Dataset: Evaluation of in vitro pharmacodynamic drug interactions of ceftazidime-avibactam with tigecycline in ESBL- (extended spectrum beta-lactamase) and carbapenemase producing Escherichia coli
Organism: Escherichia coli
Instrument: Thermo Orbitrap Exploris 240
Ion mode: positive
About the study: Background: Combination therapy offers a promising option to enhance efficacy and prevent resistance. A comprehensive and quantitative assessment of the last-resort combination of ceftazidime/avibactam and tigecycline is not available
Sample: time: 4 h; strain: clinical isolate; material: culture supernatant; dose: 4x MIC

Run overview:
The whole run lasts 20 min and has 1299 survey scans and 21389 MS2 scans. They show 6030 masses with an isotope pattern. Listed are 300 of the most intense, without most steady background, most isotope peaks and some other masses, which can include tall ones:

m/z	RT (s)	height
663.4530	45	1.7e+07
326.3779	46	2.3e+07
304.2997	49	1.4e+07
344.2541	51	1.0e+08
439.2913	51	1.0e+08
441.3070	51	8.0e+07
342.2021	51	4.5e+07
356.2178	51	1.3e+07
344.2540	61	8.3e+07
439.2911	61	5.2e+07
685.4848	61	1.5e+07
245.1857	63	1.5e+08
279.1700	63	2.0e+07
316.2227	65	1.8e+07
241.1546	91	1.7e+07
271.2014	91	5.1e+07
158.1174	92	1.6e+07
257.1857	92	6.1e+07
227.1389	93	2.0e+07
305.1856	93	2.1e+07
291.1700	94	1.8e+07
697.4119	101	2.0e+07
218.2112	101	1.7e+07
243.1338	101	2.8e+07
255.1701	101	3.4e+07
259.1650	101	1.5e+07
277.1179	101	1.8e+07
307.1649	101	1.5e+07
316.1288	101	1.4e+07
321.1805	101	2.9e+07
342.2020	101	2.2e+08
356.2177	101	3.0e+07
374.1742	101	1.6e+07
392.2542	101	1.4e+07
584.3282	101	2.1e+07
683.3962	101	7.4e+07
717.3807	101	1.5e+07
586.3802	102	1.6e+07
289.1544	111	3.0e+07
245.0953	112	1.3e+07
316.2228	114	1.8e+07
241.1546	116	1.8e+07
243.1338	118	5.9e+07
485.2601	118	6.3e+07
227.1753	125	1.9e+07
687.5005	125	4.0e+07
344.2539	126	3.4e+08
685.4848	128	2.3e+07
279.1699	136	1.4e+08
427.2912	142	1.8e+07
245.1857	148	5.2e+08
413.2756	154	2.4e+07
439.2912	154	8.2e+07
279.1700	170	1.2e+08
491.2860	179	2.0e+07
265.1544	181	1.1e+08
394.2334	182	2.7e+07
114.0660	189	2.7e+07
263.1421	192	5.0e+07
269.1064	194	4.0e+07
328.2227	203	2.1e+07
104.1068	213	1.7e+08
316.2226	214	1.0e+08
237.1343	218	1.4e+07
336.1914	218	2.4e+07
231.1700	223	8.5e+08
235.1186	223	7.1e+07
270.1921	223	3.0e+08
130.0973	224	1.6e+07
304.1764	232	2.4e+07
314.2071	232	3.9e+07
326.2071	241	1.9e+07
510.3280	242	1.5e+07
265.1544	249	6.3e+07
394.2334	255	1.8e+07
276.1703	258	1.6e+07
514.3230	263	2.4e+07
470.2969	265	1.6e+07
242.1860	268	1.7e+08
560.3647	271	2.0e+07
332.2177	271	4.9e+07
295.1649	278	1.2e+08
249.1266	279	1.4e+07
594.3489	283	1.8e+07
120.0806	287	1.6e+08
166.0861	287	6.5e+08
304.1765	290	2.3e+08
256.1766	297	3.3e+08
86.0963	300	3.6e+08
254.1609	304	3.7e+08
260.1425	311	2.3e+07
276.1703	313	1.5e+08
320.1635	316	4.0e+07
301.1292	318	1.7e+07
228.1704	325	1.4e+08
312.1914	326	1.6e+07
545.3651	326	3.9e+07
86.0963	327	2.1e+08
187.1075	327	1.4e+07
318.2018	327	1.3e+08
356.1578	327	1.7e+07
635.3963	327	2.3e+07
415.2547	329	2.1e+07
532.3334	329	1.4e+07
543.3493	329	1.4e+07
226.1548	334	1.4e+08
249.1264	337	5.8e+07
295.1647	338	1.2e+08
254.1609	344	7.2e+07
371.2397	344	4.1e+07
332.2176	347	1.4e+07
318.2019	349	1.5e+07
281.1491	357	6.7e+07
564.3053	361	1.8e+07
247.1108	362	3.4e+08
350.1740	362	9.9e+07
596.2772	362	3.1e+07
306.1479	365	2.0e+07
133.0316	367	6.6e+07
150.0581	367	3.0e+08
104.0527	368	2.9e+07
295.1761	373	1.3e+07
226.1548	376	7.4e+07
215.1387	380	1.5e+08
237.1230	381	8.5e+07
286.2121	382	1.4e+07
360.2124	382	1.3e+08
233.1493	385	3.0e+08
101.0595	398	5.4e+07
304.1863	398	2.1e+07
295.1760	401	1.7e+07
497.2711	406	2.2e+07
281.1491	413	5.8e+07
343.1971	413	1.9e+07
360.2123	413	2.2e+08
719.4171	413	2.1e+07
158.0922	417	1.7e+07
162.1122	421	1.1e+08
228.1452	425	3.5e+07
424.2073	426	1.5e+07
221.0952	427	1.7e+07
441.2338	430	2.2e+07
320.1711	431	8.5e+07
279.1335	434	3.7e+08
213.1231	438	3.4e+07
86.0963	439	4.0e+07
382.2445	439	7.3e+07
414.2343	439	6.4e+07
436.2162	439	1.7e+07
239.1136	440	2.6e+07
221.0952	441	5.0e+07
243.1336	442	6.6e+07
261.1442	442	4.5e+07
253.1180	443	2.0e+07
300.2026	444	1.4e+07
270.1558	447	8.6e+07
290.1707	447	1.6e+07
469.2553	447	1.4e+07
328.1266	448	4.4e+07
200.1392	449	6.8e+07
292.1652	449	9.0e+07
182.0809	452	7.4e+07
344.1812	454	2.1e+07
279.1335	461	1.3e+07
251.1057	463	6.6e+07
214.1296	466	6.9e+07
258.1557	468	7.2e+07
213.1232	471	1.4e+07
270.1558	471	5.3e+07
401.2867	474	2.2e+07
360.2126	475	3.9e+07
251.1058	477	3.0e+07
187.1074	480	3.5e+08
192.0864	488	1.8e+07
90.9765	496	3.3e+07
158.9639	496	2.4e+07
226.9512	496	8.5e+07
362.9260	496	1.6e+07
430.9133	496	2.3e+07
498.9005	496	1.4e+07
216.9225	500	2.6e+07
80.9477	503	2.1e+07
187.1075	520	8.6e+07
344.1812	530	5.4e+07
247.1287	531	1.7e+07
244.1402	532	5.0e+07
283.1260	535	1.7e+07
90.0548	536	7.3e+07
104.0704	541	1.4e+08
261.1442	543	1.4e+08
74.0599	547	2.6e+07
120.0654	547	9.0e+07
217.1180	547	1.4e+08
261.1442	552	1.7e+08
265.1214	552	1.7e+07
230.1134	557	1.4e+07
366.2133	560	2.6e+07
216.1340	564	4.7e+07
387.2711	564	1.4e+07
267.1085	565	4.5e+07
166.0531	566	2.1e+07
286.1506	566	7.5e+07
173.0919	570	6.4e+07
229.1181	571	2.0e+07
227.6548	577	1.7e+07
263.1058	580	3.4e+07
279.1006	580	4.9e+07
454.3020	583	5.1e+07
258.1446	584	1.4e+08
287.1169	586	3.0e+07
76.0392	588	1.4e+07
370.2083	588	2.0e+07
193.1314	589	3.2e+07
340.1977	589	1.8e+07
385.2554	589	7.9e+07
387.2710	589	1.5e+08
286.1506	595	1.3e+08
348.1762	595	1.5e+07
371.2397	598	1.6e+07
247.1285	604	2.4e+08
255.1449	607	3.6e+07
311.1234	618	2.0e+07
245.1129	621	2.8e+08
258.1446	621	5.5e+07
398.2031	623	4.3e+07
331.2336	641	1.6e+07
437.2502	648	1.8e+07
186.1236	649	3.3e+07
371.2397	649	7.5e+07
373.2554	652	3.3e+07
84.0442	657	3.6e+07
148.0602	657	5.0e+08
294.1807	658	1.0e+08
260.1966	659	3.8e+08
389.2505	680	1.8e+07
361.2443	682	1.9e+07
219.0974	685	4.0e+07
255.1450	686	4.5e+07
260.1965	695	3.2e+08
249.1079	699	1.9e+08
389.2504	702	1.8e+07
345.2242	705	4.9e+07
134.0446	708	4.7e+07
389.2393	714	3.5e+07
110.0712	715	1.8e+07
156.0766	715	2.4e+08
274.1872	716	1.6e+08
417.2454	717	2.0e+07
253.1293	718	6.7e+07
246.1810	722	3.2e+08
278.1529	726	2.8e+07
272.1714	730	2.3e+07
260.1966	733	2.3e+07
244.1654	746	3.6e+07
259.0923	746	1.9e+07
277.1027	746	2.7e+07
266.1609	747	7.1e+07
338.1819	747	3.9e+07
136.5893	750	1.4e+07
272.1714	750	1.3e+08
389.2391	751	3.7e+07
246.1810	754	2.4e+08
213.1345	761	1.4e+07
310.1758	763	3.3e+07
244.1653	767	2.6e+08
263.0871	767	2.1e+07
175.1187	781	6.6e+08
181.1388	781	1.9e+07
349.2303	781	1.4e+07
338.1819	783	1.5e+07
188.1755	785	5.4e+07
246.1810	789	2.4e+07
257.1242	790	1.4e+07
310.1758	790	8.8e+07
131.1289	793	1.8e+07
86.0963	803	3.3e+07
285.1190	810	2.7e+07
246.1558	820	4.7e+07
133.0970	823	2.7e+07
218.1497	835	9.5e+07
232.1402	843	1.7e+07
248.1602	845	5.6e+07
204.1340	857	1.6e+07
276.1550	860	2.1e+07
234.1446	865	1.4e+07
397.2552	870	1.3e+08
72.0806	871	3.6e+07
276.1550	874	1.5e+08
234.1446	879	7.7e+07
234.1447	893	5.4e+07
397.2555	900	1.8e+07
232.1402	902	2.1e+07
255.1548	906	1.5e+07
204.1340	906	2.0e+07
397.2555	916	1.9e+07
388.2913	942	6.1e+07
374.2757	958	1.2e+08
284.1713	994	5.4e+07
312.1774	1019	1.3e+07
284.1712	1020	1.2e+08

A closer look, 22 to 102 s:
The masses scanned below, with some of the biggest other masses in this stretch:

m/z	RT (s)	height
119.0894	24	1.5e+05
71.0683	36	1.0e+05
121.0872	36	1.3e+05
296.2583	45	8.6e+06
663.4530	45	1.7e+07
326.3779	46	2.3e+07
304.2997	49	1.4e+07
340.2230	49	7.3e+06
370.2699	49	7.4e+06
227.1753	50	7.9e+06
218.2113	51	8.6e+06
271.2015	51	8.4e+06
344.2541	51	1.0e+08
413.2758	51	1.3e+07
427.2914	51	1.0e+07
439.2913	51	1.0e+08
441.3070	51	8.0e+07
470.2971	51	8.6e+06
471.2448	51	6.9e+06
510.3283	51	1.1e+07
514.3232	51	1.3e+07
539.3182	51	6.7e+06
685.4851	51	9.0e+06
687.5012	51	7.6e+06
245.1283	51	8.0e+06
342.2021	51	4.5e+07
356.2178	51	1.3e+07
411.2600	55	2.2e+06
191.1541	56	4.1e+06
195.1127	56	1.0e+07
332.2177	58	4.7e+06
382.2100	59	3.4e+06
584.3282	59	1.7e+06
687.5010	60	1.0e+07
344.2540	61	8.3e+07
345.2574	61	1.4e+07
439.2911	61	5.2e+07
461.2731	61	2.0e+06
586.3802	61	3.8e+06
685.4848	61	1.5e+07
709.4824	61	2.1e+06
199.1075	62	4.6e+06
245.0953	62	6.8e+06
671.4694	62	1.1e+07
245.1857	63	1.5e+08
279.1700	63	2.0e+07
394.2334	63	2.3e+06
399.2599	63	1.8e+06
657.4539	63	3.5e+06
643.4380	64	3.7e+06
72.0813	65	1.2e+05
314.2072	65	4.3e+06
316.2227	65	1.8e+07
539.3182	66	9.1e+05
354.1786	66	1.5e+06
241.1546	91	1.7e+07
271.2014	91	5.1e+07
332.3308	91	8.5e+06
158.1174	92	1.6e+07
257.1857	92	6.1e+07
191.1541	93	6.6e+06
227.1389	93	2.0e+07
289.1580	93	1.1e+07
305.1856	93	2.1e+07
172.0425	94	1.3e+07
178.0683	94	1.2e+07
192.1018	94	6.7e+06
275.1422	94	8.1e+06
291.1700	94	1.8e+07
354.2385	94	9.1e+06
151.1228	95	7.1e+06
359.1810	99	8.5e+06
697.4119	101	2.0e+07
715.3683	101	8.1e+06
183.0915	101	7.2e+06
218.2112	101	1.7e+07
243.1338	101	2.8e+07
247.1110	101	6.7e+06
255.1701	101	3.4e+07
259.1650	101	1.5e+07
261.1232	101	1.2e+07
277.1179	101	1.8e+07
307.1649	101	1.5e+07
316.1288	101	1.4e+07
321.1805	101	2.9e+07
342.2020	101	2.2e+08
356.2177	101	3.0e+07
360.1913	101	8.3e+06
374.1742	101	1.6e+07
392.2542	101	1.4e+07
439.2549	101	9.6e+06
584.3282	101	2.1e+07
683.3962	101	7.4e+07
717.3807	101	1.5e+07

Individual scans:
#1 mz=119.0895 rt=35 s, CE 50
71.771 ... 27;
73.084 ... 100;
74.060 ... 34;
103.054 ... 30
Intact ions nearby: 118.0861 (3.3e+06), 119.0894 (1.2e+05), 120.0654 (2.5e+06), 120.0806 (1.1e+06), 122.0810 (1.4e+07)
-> Ion formula C5H12NO2+; adduct and structure open. What was isolated is the M+1 isotope of that ion.

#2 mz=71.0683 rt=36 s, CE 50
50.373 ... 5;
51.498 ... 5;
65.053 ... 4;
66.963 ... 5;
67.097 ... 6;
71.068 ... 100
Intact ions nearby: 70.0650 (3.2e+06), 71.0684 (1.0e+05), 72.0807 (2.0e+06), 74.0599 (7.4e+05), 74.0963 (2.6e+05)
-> Ion formula C4H8N+; adduct and structure open. What was isolated is the M+1 isotope of that ion.

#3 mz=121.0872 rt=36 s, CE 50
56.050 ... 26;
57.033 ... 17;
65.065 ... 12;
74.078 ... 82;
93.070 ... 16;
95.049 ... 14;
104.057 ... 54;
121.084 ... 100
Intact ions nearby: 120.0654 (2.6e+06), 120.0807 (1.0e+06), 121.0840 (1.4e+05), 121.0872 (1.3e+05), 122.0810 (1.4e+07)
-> Fragments with one fitting formula: 93.070 C7H9+, 56.050 C3H6N+. No formula scored well. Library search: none. The spectrum may be mixed.

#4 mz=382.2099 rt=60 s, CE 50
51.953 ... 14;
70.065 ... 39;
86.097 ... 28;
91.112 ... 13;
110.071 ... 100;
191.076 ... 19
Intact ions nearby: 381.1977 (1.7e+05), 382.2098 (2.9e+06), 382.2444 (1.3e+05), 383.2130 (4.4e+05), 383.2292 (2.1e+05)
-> [M+K]+ of C17H33N3O4; a weak lead is Leu-Ile-Val, CCC(C)C(NC(=O)C(N)CC(C)C)C(=O)NC(C(=O)O)C(C)C or something close to it. This ion alone may not settle the call.
Fragment ions: 110.071 C5H8N3+; 86.097 C5H12N+; 70.065 C4H8N+

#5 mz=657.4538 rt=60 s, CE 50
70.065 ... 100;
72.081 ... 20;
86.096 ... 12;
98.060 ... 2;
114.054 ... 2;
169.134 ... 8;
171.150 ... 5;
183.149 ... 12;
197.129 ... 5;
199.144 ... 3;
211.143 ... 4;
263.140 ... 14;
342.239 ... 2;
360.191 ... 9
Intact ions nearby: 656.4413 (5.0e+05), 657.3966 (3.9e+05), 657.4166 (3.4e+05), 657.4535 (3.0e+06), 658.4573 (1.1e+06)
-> Fragments with one fitting formula: 169.134 C9H17N2O+, 86.096 C5H12N+, 72.081 C4H10N+, 70.065 C4H8N+. Possible markers: 70.065 (proline immonium). No formula scored well. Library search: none.

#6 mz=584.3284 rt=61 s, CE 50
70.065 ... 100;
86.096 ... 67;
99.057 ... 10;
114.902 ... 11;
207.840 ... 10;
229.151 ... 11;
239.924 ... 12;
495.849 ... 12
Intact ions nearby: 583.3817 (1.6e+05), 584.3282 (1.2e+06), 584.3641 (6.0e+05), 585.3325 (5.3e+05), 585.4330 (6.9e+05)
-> Fragments with one fitting formula: 86.096 C5H12N+, 70.065 C4H8N+. Possible markers: 86.096 (leucine or isoleucine immonium), 70.065 (proline immonium). No formula scored well. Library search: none.

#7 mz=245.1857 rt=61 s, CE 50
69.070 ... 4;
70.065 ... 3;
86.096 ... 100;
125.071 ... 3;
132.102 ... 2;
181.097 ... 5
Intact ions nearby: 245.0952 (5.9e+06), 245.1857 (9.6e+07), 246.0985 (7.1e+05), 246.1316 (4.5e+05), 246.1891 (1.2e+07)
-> [M+H]+ of C12H24N2O3; a weak lead is H-Leu-Ile-OH, CCC(C)C(NC(=O)C(N)CC(C)C)C(=O)O or something close to it. Likely class: Carboxylic acids and derivatives.
Fragment ions: 86.096 C5H12N+

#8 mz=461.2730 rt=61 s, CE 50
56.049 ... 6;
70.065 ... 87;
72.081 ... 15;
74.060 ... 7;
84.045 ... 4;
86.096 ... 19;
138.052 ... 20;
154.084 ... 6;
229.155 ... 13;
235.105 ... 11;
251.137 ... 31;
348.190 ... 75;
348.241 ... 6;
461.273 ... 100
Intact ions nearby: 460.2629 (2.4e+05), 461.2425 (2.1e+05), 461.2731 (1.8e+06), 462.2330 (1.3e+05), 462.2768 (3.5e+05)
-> Likely formula C22H38N4O5 ([M+Na]+, ion C22H38N4NaO5+).
Fragment ions: 461.273 precursor; 348.190 C16H27N3NaO4+; 251.137 C11H20N2NaO3+; 235.105 C10H16N2NaO3+; 229.155 C11H21N2O3+; 154.084 C6H13NNaO2+; 138.052 C5H9NNaO2+; 86.096 C5H12N+; 84.045 C4H6NO+; 74.060 C3H8NO+; 72.081 C4H10N+; 70.065 C4H8N+; 56.049 C3H6N+
Possible structures for C22H38N4O5 [M+Na]+ (probability): CC(C)CC(N)C(=O)N1CCCC1C(=O)N1CCCC1C(=O)NC(CC(C)C)C(=O)O, p=5%; CCC(C)C(N)C(=O)N1CCCC1C(=O)N1CCCC1C(=O)NC(C(=O)O)C(C)CC (in silico), p=4%; CCC(C)C(N)C(=O)N1CCCC1C(=O)N1CCCC1C(=O)NC(CC(C)C)C(=O)O (in silico), p=4%; something else, p=87%

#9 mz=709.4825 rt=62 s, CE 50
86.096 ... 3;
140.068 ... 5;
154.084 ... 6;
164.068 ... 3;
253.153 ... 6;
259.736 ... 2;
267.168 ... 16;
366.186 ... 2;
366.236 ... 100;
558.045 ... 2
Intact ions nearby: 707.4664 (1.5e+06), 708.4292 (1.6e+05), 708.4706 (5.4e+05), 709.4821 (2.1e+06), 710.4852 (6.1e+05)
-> Comes out with scan 4, and the two masses fit one molecule, C17H33N3O4, as [M+K]+ there and [2M+Na]+ here. So this ion is probably C34H66N6NaO8+.
Fragment ions: 366.236 C17H33N3NaO4+; 267.168 C12H24N2NaO3+; 253.153 C11H22N2NaO3+; 154.084 C6H13NNaO2+; 140.068 C5H11NNaO2+

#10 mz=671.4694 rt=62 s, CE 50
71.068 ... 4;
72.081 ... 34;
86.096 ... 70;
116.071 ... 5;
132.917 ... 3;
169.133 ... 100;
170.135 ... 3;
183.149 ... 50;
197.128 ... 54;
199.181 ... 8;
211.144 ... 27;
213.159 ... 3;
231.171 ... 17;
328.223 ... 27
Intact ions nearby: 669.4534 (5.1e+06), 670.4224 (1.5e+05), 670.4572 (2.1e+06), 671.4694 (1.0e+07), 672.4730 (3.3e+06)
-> Ranked ion formulas (unconfirmed): C33H63N6O8+ 0.72. Top candidate: [M+H]+ of C33H62N6O8. Under C33H63N6O8+: peaks explained: 328.223 C16H30N3O4+, 231.171 C11H23N2O3+, 211.144 C11H19N2O2+, 199.181 C11H23N2O+, 197.128 C10H17N2O2+, 183.149 C10H19N2O+, 169.133 C9H17N2O+, 116.071 C5H10NO2+, 86.096 C5H12N+, 72.081 C4H10N+. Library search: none.

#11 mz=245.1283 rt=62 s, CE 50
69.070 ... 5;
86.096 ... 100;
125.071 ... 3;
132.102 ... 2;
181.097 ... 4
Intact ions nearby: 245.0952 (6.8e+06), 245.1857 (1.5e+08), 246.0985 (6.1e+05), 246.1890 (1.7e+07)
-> [M+H]+ of C14H16N2O2; a weak lead is cyclo(L-Phe-D-Pro), O=C1NC(Cc2ccccc2)C(=O)N2CCCC12 or something close to it. The spectrum may be mixed.
Fragment ions: 86.096 C5H12N+; 69.070 C5H9+
Possible structures for C14H16N2O2 [M+H]+ (probability): cyclo(L-Phe-D-Pro), O=C1NC(Cc2ccccc2)C(=O)N2CCCC12, p=44%; something else, p=56%

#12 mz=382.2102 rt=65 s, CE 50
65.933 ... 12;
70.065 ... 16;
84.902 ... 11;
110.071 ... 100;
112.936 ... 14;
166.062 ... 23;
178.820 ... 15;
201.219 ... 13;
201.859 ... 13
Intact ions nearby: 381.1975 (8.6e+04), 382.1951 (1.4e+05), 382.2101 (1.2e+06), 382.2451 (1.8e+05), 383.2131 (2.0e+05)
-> [M+K]+ of C17H33N3O4; a weak lead is Leu-Ile-Val, CCC(C)C(NC(=O)C(N)CC(C)C)C(=O)NC(C(=O)O)C(C)C or something close to it. This ion alone may not settle the call.
Fragment ions: 166.062 C7H13KNO+; 110.071 C5H8N3+; 70.065 C4H8N+

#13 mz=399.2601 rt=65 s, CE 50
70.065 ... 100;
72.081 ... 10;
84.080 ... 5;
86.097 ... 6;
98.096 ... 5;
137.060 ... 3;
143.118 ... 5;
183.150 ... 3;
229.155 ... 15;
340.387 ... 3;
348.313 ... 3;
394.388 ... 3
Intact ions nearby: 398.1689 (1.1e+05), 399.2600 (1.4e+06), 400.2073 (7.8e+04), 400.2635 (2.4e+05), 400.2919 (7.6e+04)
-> [M+H]+ of C19H34N4O5; a weak lead is CCC(C)C(NC(=O)C1CCCN1C(=O)C(NC(=O)C(C)N)C(C)C)C(=O)O or something close to it.
Fragment ions: 229.155 C11H21N2O3+; 143.118 C7H15N2O+; 98.096 C6H12N+; 86.097 C5H12N+; 84.080 C5H10N+; 72.081 C4H10N+; 70.065 C4H8N+
Possible structures for C19H34N4O5 [M+H]+ (probability): CCC(C)C(NC(=O)C1CCCN1C(=O)C(NC(=O)C(C)N)C(C)C)C(=O)O, p=19%; CC(C)CC(NC(=O)C1CCCN1C(=O)C(NC(=O)C(C)N)C(C)C)C(=O)O (in silico), p=3%; something else, p=78%

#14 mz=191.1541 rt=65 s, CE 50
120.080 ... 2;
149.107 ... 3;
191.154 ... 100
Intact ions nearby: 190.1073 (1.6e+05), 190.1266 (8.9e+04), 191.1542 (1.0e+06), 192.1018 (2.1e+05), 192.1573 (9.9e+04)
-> Likely formula C12H18N2 ([M+H]+, ion C12H19N2+).
Fragment ions: 191.154 precursor; 149.107 C9H13N2+ loss of C3H6; 120.080 C8H10N+ loss of C4H9N

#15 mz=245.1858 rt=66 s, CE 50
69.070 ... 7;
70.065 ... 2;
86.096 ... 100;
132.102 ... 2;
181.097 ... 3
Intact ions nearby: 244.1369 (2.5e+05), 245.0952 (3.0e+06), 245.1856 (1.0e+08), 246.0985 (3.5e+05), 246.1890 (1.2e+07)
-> [M+H]+ of C12H24N2O3; a weak lead is H-Leu-Ile-OH, CCC(C)C(NC(=O)C(N)CC(C)C)C(=O)O or something close to it. Likely class: Carboxylic acids and derivatives.
Fragment ions: 86.096 C5H12N+; 69.070 C5H9+

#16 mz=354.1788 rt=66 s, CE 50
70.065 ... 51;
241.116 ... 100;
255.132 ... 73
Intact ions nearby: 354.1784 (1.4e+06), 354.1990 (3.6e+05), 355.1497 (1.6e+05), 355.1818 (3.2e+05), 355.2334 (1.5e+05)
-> Ion formula C15H29KN3O4+; adduct and structure open. This ion alone may not settle the call.

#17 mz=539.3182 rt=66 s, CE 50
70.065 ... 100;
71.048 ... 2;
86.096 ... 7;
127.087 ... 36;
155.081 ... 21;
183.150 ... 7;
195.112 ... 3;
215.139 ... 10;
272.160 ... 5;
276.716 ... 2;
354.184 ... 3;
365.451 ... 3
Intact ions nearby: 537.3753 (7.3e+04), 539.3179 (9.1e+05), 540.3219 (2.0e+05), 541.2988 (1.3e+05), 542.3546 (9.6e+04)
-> [M+H]+ of C25H42N6O7; a weak lead is CCC(C)C(NC(=O)C1CCCN1C(=O)CN)C(=O)NCC(=O)N1CCCC1C(=O)NC(C(=O)O)C(C)C or something close to it. Likely class: Polypeptides.
Fragment ions: 272.160 C12H22N3O4+; 215.139 C10H19N2O3+; 183.150 C10H19N2O+; 155.081 C7H11N2O2+; 127.087 C6H11N2O+; 86.096 C5H12N+; 70.065 C4H8N+
Possible structures for C25H42N6O7 [M+H]+ (probability): CCC(C)C(NC(=O)C1CCCN1C(=O)CN)C(=O)NCC(=O)N1CCCC1C(=O)NC(C(=O)O)C(C)C, p=18%; CC(C)CC(NC(=O)C1CCCN1C(=O)CN)C(=O)NCC(=O)N1CCCC1C(=O)NC(C(=O)O)C(C)C (in silico), p=5%; something else, p=77%

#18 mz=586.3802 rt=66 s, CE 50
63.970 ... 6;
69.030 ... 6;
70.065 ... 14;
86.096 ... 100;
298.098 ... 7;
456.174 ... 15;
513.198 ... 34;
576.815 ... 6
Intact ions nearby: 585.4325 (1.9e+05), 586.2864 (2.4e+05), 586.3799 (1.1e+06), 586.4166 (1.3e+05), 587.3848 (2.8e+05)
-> Fragments with one fitting formula: 86.096 C5H12N+, 70.065 C4H8N+. Possible markers: 86.096 (leucine or isoleucine immonium). No formula scored well. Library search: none.

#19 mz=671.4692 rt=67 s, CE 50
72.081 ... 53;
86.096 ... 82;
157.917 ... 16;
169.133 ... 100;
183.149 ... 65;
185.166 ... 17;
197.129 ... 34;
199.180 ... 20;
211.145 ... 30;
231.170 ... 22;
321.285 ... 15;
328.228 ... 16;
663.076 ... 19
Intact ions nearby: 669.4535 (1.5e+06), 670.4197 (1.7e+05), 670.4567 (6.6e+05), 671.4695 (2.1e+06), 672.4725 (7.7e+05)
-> Fragments with one fitting formula: 169.133 C9H17N2O+, 86.096 C5H12N+, 72.081 C4H10N+. Possible markers: 86.096 (leucine or isoleucine immonium). No formula scored well. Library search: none.

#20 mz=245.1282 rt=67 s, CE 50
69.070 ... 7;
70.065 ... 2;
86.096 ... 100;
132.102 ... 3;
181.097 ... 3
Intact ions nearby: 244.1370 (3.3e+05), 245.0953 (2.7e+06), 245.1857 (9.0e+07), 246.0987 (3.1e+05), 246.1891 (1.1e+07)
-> [M+H]+ of C14H16N2O2; a weak lead is cyclo(L-Phe-D-Pro), O=C1NC(Cc2ccccc2)C(=O)N2CCCC12 or something close to it. The spectrum may be mixed.
Fragment ions: 86.096 C5H12N+; 69.070 C5H9+
Possible structures for C14H16N2O2 [M+H]+ (probability): cyclo(L-Phe-D-Pro), O=C1NC(Cc2ccccc2)C(=O)N2CCCC12, p=44%; something else, p=56%

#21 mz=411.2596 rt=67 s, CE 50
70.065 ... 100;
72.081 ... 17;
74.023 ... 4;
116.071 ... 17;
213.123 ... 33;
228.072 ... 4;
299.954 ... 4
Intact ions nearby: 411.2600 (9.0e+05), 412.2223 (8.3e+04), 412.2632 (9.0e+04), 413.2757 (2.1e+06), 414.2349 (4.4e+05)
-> [M+H]+ of C20H34N4O5; a weak lead is CC(C)C(N)C(=O)NC(C(=O)N1CCCC1C(=O)N1CCCC1C(=O)O)C(C)C or something close to it. Likely class: Polypeptides.
Fragment ions: 213.123 C10H17N2O3+; 116.071 C5H10NO2+; 74.023 C2H4NO2+; 72.081 C4H10N+; 70.065 C4H8N+
Possible structures for C20H34N4O5 [M+H]+ (probability): CC(C)C(N)C(=O)NC(C(=O)N1CCCC1C(=O)N1CCCC1C(=O)O)C(C)C, p=48%; something else, p=52%

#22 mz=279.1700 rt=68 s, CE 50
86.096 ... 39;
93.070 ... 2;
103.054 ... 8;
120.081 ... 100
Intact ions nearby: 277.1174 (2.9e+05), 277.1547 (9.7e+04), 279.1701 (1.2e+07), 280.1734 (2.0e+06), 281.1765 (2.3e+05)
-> [M+H]+ of C15H22N2O3; a weak lead is H-Phe-Leu-OH, CC(C)CC(NC(=O)C(N)Cc1ccccc1)C(=O)O or something close to it. Likely class: Carboxylic acids and derivatives.
Fragment ions: 120.081 C8H10N+; 103.054 C8H7+; 86.096 C5H12N+

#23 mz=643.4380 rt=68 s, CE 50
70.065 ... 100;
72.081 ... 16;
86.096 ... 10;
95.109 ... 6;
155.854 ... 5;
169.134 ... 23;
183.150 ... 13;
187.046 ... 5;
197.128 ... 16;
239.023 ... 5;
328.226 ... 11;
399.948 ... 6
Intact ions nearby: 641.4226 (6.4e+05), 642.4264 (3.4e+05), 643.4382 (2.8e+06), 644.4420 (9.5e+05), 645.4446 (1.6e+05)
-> Tentative composition C31H59N6O8+.
Fragment ions: 328.226 C19H28N4O+•; 197.128 C10H17N2O2+; 187.046 C5H7N4O4+; 169.134 C9H17N2O+; 86.096 C5H12N+; 72.081 C4H10N+; 70.065 C4H8N+

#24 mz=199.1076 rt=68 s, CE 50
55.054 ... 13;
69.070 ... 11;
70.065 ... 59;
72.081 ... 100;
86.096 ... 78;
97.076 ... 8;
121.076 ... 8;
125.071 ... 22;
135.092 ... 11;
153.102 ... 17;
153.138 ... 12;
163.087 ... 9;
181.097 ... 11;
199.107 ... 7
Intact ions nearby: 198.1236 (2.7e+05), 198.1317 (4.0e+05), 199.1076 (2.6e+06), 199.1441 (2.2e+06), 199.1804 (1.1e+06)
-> Likely formula C9H14N2O3 ([M+H]+, ion C9H15N2O3+). The spectrum may be mixed.
Fragment ions: 199.107 precursor; 181.097 C9H13N2O2+ loss of H2O; 163.087 C9H11N2O+ loss of 2 H2O; 153.102 C8H13N2O+ loss of CH2O2; 135.092 C8H11N2+ loss of CH2O2 + H2O; 125.071 C6H9N2O+ loss of C3H6O2; 121.076 C7H9N2+ loss of C2H6O3; 97.076 C5H9N2+; 86.096 C5H12N+; 72.081 C4H10N+; 70.065 C4H8N+; 69.070 C5H9+; 55.054 C4H7+

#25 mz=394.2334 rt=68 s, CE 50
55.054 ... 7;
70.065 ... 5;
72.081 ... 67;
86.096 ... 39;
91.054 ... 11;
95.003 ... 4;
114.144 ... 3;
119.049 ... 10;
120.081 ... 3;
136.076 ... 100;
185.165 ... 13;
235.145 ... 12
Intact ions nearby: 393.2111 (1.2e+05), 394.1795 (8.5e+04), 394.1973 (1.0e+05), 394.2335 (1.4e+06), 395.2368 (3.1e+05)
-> [M+H]+ of C20H31N3O5; a weak lead is Tyr-Val-Leu, CC(C)CC(NC(=O)C(NC(=O)C(N)Cc1ccc(O)cc1)C(C)C)C(=O)O or something close to it.
Fragment ions: 185.165 C10H21N2O+; 136.076 C8H10NO+; 119.049 C8H7O+; 91.054 C7H7+; 86.096 C5H12N+; 72.081 C4H10N+; 70.065 C4H8N+; 55.054 C4H7+
Possible structures for C20H31N3O5 [M+H]+ (probability): Tyr-Val-Leu, CC(C)CC(NC(=O)C(NC(=O)C(N)Cc1ccc(O)cc1)C(C)C)C(=O)O, p=25%; Tyr-Val-Ile, CCC(C)C(NC(=O)C(NC(=O)C(N)Cc1ccc(O)cc1)C(C)C)C(=O)O, p=7%; something else, p=68%

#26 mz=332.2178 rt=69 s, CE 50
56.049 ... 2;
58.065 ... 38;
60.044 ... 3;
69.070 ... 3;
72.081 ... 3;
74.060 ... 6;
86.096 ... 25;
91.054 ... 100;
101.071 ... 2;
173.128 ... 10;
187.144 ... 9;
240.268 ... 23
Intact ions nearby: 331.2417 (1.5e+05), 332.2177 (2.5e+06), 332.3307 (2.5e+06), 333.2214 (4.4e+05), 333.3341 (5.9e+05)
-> Likely formula C15H29N3O5 ([M+H]+, ion C15H30N3O5+). Likely class: Carboxylic acids and derivatives. A better scan would help confirm this.
Fragment ions: 187.144 C9H19N2O2+; 173.128 C8H17N2O2+; 91.054 C7H7+; 86.096 C5H12N+; 74.060 C3H8NO+; 58.065 C3H8N+

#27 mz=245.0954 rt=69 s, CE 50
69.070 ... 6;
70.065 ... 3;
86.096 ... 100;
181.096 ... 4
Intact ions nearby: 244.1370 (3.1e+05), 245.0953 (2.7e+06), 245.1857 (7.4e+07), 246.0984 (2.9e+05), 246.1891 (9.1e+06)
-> Likely formula C10H16N2O3S ([M+H]+, ion C10H17N2O3S+). Likely class: Carboxylic acids and derivatives. The spectrum may be mixed.
Fragment ions: 86.096 C5H12N+; 69.070 C5H9+
Possible structures for C10H16N2O3S [M+H]+ (probability): Cyclo(L-Pro-OMet), C[S+]([O-])CCC1NC(=O)C2CCCN2C1=O, p=15%; something else, p=85%

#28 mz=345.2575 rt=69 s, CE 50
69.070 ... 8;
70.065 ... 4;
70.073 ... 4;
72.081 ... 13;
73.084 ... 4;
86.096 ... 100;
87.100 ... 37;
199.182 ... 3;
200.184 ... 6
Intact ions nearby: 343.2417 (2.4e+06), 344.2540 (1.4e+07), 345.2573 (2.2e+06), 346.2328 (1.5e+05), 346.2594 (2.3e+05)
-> [M+H]+ of C17H33N3O4; a weak lead is Leu-Ile-Val, CCC(C)C(NC(=O)C(N)CC(C)C)C(=O)NC(C(=O)O)C(C)C or something close to it. What was isolated is the M+1 isotope of that ion.

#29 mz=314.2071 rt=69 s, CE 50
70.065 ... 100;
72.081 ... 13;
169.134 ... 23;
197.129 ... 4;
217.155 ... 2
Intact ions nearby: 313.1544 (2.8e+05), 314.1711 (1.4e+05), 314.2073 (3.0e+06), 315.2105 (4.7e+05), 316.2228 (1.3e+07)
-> [M+H]+ of C15H27N3O4; a weak lead is Pro-Val-Val, CC(C)C(NC(=O)C(NC(=O)C1CCCN1)C(C)C)C(=O)O or something close to it.
Fragment ions: 169.134 C9H17N2O+; 72.081 C4H10N+; 70.065 C4H8N+

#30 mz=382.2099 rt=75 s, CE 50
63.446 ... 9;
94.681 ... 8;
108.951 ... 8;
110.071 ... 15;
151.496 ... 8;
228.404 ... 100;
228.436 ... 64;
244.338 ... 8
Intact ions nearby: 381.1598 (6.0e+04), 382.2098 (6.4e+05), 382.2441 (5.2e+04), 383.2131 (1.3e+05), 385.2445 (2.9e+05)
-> Ion formula C17H33KN3O4+; adduct and structure open. This ion alone may not settle the call. Some main peaks are unassigned, so the spectrum may be mixed.

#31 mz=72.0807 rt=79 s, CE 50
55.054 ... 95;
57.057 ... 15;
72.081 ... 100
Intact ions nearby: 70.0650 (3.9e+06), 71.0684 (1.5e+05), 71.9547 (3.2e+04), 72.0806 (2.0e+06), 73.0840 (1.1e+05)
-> Appears at about the same time as scan 25, which has this ion among its fragments, so it may be a piece formed before the scan. From this scan alone: Ion formula C4H10N+; adduct and structure open.
Fragment ions: 72.081 precursor; 55.054 C4H7+ loss of NH3

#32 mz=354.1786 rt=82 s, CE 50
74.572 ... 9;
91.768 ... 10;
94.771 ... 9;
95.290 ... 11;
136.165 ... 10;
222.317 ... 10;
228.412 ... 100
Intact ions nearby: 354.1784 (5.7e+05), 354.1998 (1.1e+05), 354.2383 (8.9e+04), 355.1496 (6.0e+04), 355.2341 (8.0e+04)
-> Ion formula C15H29KN3O4+; adduct and structure open. This ion alone may not settle the call. Some main peaks are unassigned, so the spectrum may be mixed.

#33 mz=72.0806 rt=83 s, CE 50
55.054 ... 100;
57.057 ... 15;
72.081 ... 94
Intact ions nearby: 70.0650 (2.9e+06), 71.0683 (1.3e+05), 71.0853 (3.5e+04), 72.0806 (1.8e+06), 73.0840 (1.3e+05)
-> This mass peaks at the same time as that of scan 25, whose fragments include this mass, so it may be a piece formed before the scan. From this scan alone: Ion formula C4H10N+; adduct and structure open.
Fragment ions: 72.081 precursor; 55.054 C4H7+ loss of NH3

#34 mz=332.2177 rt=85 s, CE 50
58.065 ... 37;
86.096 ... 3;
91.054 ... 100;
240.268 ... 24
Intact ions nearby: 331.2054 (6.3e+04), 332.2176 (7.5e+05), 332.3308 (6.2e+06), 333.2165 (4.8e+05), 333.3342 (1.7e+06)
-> Tentative composition C15H30N3O5+. This ion alone may not settle the call. The spectrum may be mixed.
Fragment ions: 91.054 C7H7+; 58.065 C3H8N+

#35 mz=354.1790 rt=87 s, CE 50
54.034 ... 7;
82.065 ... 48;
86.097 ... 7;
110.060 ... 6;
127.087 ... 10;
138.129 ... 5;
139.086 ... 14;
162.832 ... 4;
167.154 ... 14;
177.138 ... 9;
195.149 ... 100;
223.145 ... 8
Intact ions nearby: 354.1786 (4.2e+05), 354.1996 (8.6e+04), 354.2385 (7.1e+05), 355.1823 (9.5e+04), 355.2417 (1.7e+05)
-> Likely formula C15H29N3O4 ([M+K]+, ion C15H29KN3O4+). This ion alone may not settle the call. The spectrum may be mixed.
Fragment ions: 223.145 C12H24KO+; 195.149 C11H19N2O+; 177.138 C11H17N2+; 167.154 C10H19N2+; 139.086 C7H11N2O+; 127.087 C6H11N2O+; 110.060 C6H8NO+; 86.097 C5H12N+; 82.065 C5H8N+; 54.034 C3H4N+

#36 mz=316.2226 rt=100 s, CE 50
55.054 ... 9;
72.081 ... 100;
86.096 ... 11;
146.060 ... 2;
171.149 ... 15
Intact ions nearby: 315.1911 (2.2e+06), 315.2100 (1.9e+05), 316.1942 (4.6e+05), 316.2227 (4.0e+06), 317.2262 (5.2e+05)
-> Likely CC(C)C(N)C(=O)NC(C(=O)NC(C(=O)O)C(C)C)C(C)C or a close isomer (C15H29N3O4, [M+H]+). Likely class: Polypeptides.
Fragment ions: 171.149 C9H19N2O+; 86.096 C5H12N+; 72.081 C4H10N+; 55.054 C4H7+

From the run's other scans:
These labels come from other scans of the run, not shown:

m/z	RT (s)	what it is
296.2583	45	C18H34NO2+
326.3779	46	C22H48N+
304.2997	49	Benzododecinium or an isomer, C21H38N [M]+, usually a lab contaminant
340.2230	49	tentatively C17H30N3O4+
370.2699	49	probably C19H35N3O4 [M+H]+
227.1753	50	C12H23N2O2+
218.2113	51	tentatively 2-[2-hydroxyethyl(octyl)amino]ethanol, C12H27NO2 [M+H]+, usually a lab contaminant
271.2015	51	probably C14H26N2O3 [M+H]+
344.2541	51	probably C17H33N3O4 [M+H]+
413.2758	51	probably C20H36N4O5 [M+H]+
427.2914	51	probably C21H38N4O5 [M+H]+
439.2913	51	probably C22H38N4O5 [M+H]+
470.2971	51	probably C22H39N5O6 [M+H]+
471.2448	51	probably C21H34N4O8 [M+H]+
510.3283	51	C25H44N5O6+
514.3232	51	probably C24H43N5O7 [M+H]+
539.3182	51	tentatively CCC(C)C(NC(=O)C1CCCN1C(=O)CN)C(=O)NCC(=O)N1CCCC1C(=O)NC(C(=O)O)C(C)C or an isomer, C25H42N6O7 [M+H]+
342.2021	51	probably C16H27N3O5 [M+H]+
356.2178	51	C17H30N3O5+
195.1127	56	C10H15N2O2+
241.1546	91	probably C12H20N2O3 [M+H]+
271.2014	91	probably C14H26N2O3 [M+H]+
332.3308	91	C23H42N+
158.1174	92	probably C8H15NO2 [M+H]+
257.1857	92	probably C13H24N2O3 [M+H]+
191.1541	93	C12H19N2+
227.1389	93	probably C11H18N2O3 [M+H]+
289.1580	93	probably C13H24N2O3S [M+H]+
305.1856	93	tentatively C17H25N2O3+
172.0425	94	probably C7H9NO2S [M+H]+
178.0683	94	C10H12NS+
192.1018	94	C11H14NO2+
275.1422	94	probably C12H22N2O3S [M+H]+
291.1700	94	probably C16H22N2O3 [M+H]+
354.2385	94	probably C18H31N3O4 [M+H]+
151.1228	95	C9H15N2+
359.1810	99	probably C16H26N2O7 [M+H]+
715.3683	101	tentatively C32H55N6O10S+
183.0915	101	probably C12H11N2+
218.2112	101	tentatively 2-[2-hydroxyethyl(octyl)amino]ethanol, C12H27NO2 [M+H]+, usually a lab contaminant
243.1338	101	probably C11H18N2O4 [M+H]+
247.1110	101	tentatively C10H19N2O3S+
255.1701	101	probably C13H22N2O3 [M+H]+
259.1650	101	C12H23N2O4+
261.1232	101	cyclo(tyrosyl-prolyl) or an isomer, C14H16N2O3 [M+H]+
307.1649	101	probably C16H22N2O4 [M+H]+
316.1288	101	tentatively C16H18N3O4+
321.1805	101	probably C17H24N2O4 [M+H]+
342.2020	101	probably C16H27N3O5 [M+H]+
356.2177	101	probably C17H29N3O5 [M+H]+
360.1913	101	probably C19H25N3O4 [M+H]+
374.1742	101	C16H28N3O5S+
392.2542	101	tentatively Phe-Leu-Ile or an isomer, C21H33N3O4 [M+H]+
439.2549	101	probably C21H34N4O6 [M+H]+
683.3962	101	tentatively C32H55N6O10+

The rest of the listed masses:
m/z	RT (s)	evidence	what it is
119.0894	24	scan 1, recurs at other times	perhaps an isotope peak of C5H12NO2+ (perhaps background, or a peak's tail)
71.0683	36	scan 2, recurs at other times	perhaps an isotope peak of C4H8N+ (perhaps background, or a peak's tail)
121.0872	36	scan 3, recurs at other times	unassigned (perhaps background, or a peak's tail)
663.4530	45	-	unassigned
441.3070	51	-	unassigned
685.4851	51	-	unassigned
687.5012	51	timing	probably [2M+H]+ of the molecule that gives 344.2541 (C17H33N3O4)
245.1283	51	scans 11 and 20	tentatively cyclo(L-Phe-D-Pro) or an isomer, C14H16N2O2 [M+H]+ (the spectrum may be mixed)
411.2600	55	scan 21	tentatively CC(C)C(N)C(=O)NC(C(=O)N1CCCC1C(=O)N1CCCC1C(=O)O)C(C)C or an isomer, C20H34N4O5 [M+H]+
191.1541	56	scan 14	probably C12H18N2 [M+H]+
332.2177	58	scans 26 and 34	probably C15H29N3O5 [M+H]+
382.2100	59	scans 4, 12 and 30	tentatively Leu-Ile-Val or an isomer, C17H33N3O4 [M+K]+
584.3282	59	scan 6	unassigned
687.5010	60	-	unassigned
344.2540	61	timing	probably [M+H]+ of the molecule that gives 382.2100 (tentatively Leu-Ile-Val or an isomer)
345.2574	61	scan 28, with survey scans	probably an isotope peak of 344.2540
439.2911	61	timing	probably [M+H]+ of the molecule that gives 461.2731 (C22H38N4O5)
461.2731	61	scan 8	probably C22H38N4O5 [M+Na]+
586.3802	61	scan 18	unassigned
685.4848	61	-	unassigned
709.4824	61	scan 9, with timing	probably [2M+Na]+ of the molecule that gives 382.2100 (tentatively Leu-Ile-Val or an isomer)
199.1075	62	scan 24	probably C9H14N2O3 [M+H]+ (the spectrum may be mixed)
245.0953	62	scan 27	probably C10H16N2O3S [M+H]+ (the spectrum may be mixed)
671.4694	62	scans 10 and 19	unassigned
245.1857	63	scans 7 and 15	tentatively H-Leu-Ile-OH or an isomer, C12H24N2O3 [M+H]+
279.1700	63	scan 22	tentatively H-Phe-Leu-OH or an isomer, C15H22N2O3 [M+H]+
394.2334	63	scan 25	tentatively Tyr-Val-Leu or an isomer, C20H31N3O5 [M+H]+
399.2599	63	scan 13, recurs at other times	tentatively CCC(C)C(NC(=O)C1CCCN1C(=O)C(NC(=O)C(C)N)C(C)C)C(=O)O or an isomer, C19H34N4O5 [M+H]+ (perhaps background, or a peak's tail)
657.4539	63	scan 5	unassigned
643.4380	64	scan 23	tentatively C31H59N6O8+
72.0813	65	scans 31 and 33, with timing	C4H10N+, probably an in-source fragment of the molecule that gives 316.2227 (likely CC(C)C(N)C(=O)NC(C(=O)NC(C(=O)O)C(C)C)C(C)C or an isomer)
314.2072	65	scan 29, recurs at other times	tentatively Pro-Val-Val or an isomer, C15H27N3O4 [M+H]+ (perhaps background, or a peak's tail)
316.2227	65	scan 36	likely CC(C)C(N)C(=O)NC(C(=O)NC(C(=O)O)C(C)C)C(C)C or an isomer, C15H29N3O4 [M+H]+
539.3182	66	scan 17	tentatively CCC(C)C(NC(=O)C1CCCN1C(=O)CN)C(=O)NCC(=O)N1CCCC1C(=O)NC(C(=O)O)C(C)C or an isomer, C25H42N6O7 [M+H]+
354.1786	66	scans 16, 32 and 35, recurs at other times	probably C15H29N3O4 [M+K]+ (the spectrum may be mixed) (perhaps background, or a peak's tail)
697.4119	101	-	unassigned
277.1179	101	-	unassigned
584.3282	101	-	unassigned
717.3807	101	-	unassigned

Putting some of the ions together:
- At 51 s, 2 masses probably come from one molecule, C17H33N3O4: 344.2541 [M+H]+ and 687.5012 [2M+H]+.
- At 59 s, 3 masses probably come from one molecule, tentatively Leu-Ile-Val or an isomer (C17H33N3O4): 382.2100 [M+K]+, 344.2540 [M+H]+ and 709.4824 [2M+Na]+.
- At 61 s, 2 masses probably come from one molecule, C22H38N4O5: 461.2731 [M+Na]+ and 439.2911 [M+H]+.
- At 65 s, 2 masses probably come from one molecule, likely CC(C)C(N)C(=O)NC(C(=O)NC(C(=O)O)C(C)C)C(C)C or an isomer (C15H29N3O4): 316.2227 [M+H]+ and 72.0813 fragment.